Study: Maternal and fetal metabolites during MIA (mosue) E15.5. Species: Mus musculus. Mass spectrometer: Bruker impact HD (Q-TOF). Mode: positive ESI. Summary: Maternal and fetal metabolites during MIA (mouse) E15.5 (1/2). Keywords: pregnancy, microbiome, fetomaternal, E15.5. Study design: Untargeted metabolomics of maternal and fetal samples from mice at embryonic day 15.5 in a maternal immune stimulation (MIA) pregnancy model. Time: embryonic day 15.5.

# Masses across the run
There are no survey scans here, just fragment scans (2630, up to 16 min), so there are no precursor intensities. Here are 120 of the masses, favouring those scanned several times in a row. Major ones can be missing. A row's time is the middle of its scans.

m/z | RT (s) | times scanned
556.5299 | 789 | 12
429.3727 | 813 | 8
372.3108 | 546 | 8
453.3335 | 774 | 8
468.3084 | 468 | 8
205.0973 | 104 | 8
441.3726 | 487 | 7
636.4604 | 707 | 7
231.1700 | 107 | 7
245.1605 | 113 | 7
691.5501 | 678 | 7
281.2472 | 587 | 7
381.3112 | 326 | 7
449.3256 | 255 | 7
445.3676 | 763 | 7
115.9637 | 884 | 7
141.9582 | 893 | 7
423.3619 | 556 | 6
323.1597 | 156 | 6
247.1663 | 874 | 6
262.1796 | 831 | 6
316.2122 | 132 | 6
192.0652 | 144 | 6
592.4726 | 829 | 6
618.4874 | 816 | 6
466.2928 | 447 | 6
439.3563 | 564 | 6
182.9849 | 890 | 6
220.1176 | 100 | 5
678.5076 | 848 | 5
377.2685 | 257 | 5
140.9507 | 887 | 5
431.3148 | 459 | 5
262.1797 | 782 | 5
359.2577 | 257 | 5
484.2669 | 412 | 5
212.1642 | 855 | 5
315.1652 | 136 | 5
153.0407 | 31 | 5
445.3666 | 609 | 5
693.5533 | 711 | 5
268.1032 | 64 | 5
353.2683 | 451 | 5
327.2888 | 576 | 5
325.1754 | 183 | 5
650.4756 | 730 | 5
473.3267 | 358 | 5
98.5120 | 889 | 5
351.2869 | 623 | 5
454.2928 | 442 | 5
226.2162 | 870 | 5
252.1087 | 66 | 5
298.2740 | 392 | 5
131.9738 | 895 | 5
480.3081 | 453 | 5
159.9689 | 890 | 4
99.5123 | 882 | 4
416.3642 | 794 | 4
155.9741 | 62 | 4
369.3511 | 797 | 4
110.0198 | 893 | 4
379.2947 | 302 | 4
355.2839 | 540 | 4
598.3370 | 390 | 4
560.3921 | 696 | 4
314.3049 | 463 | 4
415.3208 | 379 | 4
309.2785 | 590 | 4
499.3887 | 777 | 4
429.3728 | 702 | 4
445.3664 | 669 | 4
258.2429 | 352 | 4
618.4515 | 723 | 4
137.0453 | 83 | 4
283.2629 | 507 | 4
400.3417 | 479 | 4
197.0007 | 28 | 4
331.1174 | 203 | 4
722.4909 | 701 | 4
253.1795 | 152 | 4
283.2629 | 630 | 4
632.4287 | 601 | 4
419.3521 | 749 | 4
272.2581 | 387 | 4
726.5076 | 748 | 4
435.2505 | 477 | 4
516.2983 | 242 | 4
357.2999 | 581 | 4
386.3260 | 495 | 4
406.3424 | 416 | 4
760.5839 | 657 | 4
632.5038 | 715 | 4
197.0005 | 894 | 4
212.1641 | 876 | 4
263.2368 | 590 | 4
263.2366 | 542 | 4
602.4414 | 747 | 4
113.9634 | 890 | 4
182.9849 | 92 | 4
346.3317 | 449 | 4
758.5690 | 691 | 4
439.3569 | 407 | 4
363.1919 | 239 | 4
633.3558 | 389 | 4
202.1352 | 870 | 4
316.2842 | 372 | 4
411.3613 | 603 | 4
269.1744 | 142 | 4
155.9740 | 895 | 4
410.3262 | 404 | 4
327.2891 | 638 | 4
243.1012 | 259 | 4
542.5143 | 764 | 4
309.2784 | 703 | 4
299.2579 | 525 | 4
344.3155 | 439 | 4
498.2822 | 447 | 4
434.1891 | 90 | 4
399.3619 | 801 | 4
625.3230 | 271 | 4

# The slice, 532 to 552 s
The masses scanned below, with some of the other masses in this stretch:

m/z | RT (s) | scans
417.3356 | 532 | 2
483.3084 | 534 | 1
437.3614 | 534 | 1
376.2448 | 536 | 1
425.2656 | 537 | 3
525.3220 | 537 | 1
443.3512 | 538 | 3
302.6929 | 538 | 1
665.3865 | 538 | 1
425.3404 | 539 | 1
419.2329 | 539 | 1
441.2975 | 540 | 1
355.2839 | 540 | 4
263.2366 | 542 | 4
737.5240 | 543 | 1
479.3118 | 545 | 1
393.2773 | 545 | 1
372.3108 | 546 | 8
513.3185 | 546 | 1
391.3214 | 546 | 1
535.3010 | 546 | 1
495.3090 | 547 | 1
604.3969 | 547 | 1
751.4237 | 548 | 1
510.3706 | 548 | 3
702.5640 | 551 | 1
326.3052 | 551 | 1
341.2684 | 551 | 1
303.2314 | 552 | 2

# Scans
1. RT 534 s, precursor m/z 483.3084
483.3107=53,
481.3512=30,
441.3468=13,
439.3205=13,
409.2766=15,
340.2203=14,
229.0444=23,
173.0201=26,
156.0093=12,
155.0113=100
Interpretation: No annotation.

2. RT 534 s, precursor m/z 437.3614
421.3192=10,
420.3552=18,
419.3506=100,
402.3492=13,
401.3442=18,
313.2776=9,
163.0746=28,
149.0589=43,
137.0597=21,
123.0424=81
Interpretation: Tentative composition C27H49O4+. (p = 0.83).
Peaks:
- 137.0597 = C8H9O2+
- 149.0589 = C9H9O2+
- 163.0746 = C10H11O2+
- 402.3492 = C27H46O2+•
- 419.3506 = C27H47O3+ (H2O lost)

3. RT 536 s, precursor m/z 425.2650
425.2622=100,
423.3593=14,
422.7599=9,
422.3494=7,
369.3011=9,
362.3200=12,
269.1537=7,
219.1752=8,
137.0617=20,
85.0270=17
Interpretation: Unknown.

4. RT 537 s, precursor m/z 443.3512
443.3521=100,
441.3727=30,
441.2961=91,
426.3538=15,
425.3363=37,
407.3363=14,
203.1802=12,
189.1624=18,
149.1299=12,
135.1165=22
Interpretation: The ion is C29H47O3+.

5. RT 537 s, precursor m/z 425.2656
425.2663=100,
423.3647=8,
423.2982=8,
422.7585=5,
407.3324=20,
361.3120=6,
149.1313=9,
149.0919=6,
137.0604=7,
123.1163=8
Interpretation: By mass alone: 149.0919 C5H13N2O3+, 123.1163 C9H15+.

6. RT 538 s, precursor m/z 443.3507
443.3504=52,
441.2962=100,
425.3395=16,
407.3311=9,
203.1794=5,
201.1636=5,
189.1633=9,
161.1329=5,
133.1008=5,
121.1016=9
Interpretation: The ion is C29H47O3+. A better scan would help confirm this.

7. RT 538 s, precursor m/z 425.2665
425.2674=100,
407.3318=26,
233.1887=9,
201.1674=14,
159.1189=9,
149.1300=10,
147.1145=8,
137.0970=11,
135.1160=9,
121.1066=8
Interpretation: Tentative composition C20H42O7P+. The call may need more than this one scan.

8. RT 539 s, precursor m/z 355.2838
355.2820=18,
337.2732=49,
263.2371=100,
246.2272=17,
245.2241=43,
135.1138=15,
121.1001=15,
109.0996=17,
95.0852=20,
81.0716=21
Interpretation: Tentative composition C21H39O4+. Another ion of the same compound would help confirm this. (p = 0.88).
Peaks:
- 95.0852 = C7H11+
- 121.1001 = C9H13+
- 263.2371 = C18H31O+ (C3H8O3 lost)
- 337.2732 = C21H37O3+ (H2O lost)
- 355.2820 = precursor

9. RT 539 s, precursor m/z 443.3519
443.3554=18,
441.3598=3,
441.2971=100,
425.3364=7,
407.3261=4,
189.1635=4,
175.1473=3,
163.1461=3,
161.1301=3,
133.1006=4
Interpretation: The ion is C29H47O3+. A better scan would help confirm this. Much of the strong signal is not assigned to this ion.

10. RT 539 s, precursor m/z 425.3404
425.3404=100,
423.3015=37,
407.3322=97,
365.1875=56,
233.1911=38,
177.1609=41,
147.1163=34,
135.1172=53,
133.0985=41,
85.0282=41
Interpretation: The ion is C29H45O2+.

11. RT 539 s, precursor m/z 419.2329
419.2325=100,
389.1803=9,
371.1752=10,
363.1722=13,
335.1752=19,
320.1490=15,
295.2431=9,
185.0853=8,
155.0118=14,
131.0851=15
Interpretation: By mass alone: 131.0851 C10H11+.

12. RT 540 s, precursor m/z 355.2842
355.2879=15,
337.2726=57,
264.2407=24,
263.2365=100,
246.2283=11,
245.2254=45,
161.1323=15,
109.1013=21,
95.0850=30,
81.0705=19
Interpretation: [M+H]+ of MG 18:2, C21H38O4; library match, given at the level the spectrum supports.
Peaks:
- 81.0705 = C6H9+
- 95.0850 = C7H11+
- 109.1013 = C8H13+
- 161.1323 = C12H17+
- 245.2254 = C18H29+
- 263.2365 = C18H31O+ (C3H8O3 lost)
- 337.2726 = C21H37O3+ (H2O lost)
- 355.2879 = precursor

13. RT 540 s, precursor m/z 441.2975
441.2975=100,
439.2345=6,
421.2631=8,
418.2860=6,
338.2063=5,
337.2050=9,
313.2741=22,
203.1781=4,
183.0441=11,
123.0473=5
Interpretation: Not annotated.

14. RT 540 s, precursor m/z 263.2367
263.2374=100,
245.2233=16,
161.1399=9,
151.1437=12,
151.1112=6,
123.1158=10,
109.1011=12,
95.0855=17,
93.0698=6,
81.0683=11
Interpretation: The ion is C18H31O+. Possibly formed in the source.

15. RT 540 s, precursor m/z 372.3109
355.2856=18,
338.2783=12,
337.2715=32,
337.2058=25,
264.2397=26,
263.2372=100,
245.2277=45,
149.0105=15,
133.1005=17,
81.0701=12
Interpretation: Tentative composition C21H42NO4+. A better scan would help confirm this.

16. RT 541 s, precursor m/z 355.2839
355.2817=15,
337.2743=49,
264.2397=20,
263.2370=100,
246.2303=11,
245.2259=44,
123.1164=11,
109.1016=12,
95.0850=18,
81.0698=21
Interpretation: [M+H]+ of MG 18:2, C21H38O4; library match, given at the level the spectrum supports.
Peaks:
- 81.0698 = C6H9+
- 95.0850 = C7H11+
- 109.1016 = C8H13+
- 123.1164 = C9H15+
- 245.2259 = C18H29+
- 263.2370 = C18H31O+ (C3H8O3 lost)
- 337.2743 = C21H37O3+ (H2O lost)
- 355.2817 = precursor

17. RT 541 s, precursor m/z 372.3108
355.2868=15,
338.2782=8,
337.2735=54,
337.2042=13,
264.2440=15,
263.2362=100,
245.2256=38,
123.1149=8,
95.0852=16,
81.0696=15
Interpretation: Ion C21H42NO4+, likely [M+NH4]+ of C21H38O4; structure open. (p = 0.97).
Peaks:
- 81.0696 = C6H9+
- 95.0852 = C7H11+
- 245.2256 = C18H29+
- 263.2362 = C18H31O+
- 337.2735 = C21H37O3+ (H2O + NH3 lost)

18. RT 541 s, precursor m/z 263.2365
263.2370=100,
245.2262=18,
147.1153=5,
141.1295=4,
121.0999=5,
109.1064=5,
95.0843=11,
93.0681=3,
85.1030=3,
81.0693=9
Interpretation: The ion is C18H31O+. A better scan would help confirm this.

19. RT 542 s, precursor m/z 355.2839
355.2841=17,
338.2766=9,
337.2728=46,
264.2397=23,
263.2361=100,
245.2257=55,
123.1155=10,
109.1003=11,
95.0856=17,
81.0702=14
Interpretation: MG 18:2, C21H38O4, [M+H]+ (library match). The chain is known only by its carbons and double bonds.
Peaks:
- 81.0702 = C6H9+
- 95.0856 = C7H11+
- 109.1003 = C8H13+
- 245.2257 = C18H29+
- 263.2361 = C18H31O+ (C3H8O3 lost)
- 337.2728 = C21H37O3+ (H2O lost)
- 355.2841 = precursor

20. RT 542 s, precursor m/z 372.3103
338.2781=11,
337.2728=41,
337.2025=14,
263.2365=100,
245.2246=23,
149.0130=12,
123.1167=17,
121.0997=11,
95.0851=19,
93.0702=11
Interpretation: Ion C21H42NO4+, likely [M+NH4]+ of C21H38O4; structure open. (p = 0.96).
Peaks:
- 93.0702 = C7H9+
- 95.0851 = C7H11+
- 123.1167 = C9H15+
- 263.2365 = C18H31O+
- 337.2728 = C21H37O3+ (H2O + NH3 lost)

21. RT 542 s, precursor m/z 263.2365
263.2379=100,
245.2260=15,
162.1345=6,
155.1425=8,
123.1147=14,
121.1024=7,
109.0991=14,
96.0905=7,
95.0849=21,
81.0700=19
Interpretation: The ion is C18H31O+. Possibly formed in the source.

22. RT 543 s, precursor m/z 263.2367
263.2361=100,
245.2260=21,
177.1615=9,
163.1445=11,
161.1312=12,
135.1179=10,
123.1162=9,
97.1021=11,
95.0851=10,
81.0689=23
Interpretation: The ion is C18H31O+. Possibly formed in the source.

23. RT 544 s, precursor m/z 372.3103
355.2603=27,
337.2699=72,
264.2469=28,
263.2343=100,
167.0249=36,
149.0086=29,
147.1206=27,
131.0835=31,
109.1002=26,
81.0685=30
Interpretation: The ion is C21H42NO4+. Much of the strong signal is not assigned to this ion.

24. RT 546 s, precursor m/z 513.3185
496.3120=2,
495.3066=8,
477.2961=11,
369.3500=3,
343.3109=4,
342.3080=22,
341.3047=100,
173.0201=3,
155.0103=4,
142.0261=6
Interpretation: Probably LPG 18:0, C24H49O9P, as [M+H]+. (p = 0.76).
Peaks:
- 341.3047 = C21H41O3+ (C3H9O6P lost)
- 477.2961 = C24H46O7P+ (2 H2O lost)
- 495.3066 = C24H48O8P+ (H2O lost)

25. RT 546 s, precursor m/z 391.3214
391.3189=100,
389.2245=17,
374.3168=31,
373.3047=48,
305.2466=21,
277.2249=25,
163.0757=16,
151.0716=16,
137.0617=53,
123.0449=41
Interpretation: No annotation.

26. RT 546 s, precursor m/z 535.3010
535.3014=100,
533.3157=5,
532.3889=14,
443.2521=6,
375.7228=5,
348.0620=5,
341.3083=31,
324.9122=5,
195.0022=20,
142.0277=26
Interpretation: Appears at about the same time as scan 24, and together they fit one molecule, C24H49O9P, as [M+H]+ there and [M+Na]+ here. The ion is then C24H49NaO9P+.

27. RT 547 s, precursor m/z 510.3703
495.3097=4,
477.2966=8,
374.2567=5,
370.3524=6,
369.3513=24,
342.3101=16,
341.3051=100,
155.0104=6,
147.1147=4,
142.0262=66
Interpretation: The ion is C29H53NO4P+.

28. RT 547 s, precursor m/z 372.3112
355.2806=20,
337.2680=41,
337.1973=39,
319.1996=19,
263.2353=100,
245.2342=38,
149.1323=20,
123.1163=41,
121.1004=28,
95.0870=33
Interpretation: Tentative composition C21H42NO4+.

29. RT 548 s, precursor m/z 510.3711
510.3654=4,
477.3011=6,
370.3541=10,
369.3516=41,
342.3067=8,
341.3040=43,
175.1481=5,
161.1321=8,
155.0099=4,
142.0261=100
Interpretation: Tentatively CC(C)CCCC(C)C1CCC2C3CC=C4CC(OP(=O)(O)OCCN)CCC4(C)C3CCC12C or a related isomer (C29H52NO4P, [M+H]+). (p = 0.61).
Peaks:
- 142.0261 = C2H9NO4P+
- 161.1321 = C12H17+
- 175.1481 = C13H19+
- 369.3516 = C27H45+ (C2H8NO4P lost)
- 510.3654 = precursor
Structure candidates for C29H52NO4P [M+H]+, most likely first:
- CC(C)CCCC(C)C1CCC2C3CC=C4CC(OP(=O)(O)OCCN)CCC4(C)C3CCC12C 15%
- none of these 85%

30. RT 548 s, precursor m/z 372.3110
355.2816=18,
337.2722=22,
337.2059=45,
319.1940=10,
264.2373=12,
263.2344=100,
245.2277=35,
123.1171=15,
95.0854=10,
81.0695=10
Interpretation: Tentative composition C21H42NO4+. A better scan would help confirm this.

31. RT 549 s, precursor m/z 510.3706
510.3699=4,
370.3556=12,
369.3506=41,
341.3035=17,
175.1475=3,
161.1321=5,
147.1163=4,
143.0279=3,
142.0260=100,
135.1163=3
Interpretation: C29H52NO4P, [M+H]+: CC(C)CCCC(C)C1CCC2C3CC=C4CC(OP(=O)(O)OCCN)CCC4(C)C3CCC12C or an isomer (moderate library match).
Peaks:
- 135.1163 = C10H15+
- 142.0260 = C2H9NO4P+
- 147.1163 = C11H15+
- 161.1321 = C12H17+
- 175.1475 = C13H19+
- 369.3506 = C27H45+ (C2H8NO4P lost)
- 510.3699 = precursor

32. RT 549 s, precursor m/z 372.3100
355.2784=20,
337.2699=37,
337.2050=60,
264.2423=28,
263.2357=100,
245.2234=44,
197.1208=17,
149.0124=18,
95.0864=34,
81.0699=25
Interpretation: Tentative composition C21H42NO4+. A better scan would help confirm this.

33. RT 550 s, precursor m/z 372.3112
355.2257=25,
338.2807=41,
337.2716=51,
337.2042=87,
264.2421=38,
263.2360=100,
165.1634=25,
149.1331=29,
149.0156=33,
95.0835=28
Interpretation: Tentative composition C21H42NO4+. Much of the strong signal is not assigned to this ion.

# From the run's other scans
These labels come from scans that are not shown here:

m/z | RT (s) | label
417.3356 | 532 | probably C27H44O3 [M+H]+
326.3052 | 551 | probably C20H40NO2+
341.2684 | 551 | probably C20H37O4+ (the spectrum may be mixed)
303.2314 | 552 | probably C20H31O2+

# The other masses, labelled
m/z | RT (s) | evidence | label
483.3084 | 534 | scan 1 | unknown
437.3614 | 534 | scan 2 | tentatively C27H49O4+
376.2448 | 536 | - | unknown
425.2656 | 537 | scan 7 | tentatively C20H42O7P+
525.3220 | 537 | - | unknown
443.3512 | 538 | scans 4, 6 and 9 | probably C29H47O3+
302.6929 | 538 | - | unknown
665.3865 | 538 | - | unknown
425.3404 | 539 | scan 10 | probably C29H45O2+
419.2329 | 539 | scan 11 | unknown
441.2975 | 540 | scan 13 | unknown
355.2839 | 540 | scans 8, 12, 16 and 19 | putatively MG 18:2, C21H38O4 [M+H]+
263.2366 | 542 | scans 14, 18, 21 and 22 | probably C18H31O+
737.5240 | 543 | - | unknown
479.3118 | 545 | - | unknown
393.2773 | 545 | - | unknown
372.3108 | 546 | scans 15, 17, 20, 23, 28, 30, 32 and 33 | probably C21H38O4 [M+NH4]+
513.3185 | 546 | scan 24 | likely LPG 18:0, C24H49O9P [M+H]+
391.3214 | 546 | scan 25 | unknown
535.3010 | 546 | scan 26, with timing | probably [M+Na]+ of the molecule that gives 513.3185 (likely LPG 18:0)
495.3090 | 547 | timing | probably [M+H-H2O]+ of the molecule that gives 513.3185 (likely LPG 18:0)
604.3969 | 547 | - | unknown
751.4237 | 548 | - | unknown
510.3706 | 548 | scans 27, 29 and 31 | tentatively CC(C)CCCC(C)C1CCC2C3CC=C4CC(OP(=O)(O)OCCN)CCC4(C)C3CCC12C or an isomer, C29H52NO4P [M+H]+
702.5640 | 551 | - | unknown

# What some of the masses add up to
- At 546 s, 3 masses probably come from one molecule, likely LPG 18:0 (C24H49O9P): 513.3185 [M+H]+, 535.3010 [M+Na]+ and 495.3090 [M+H-H2O]+.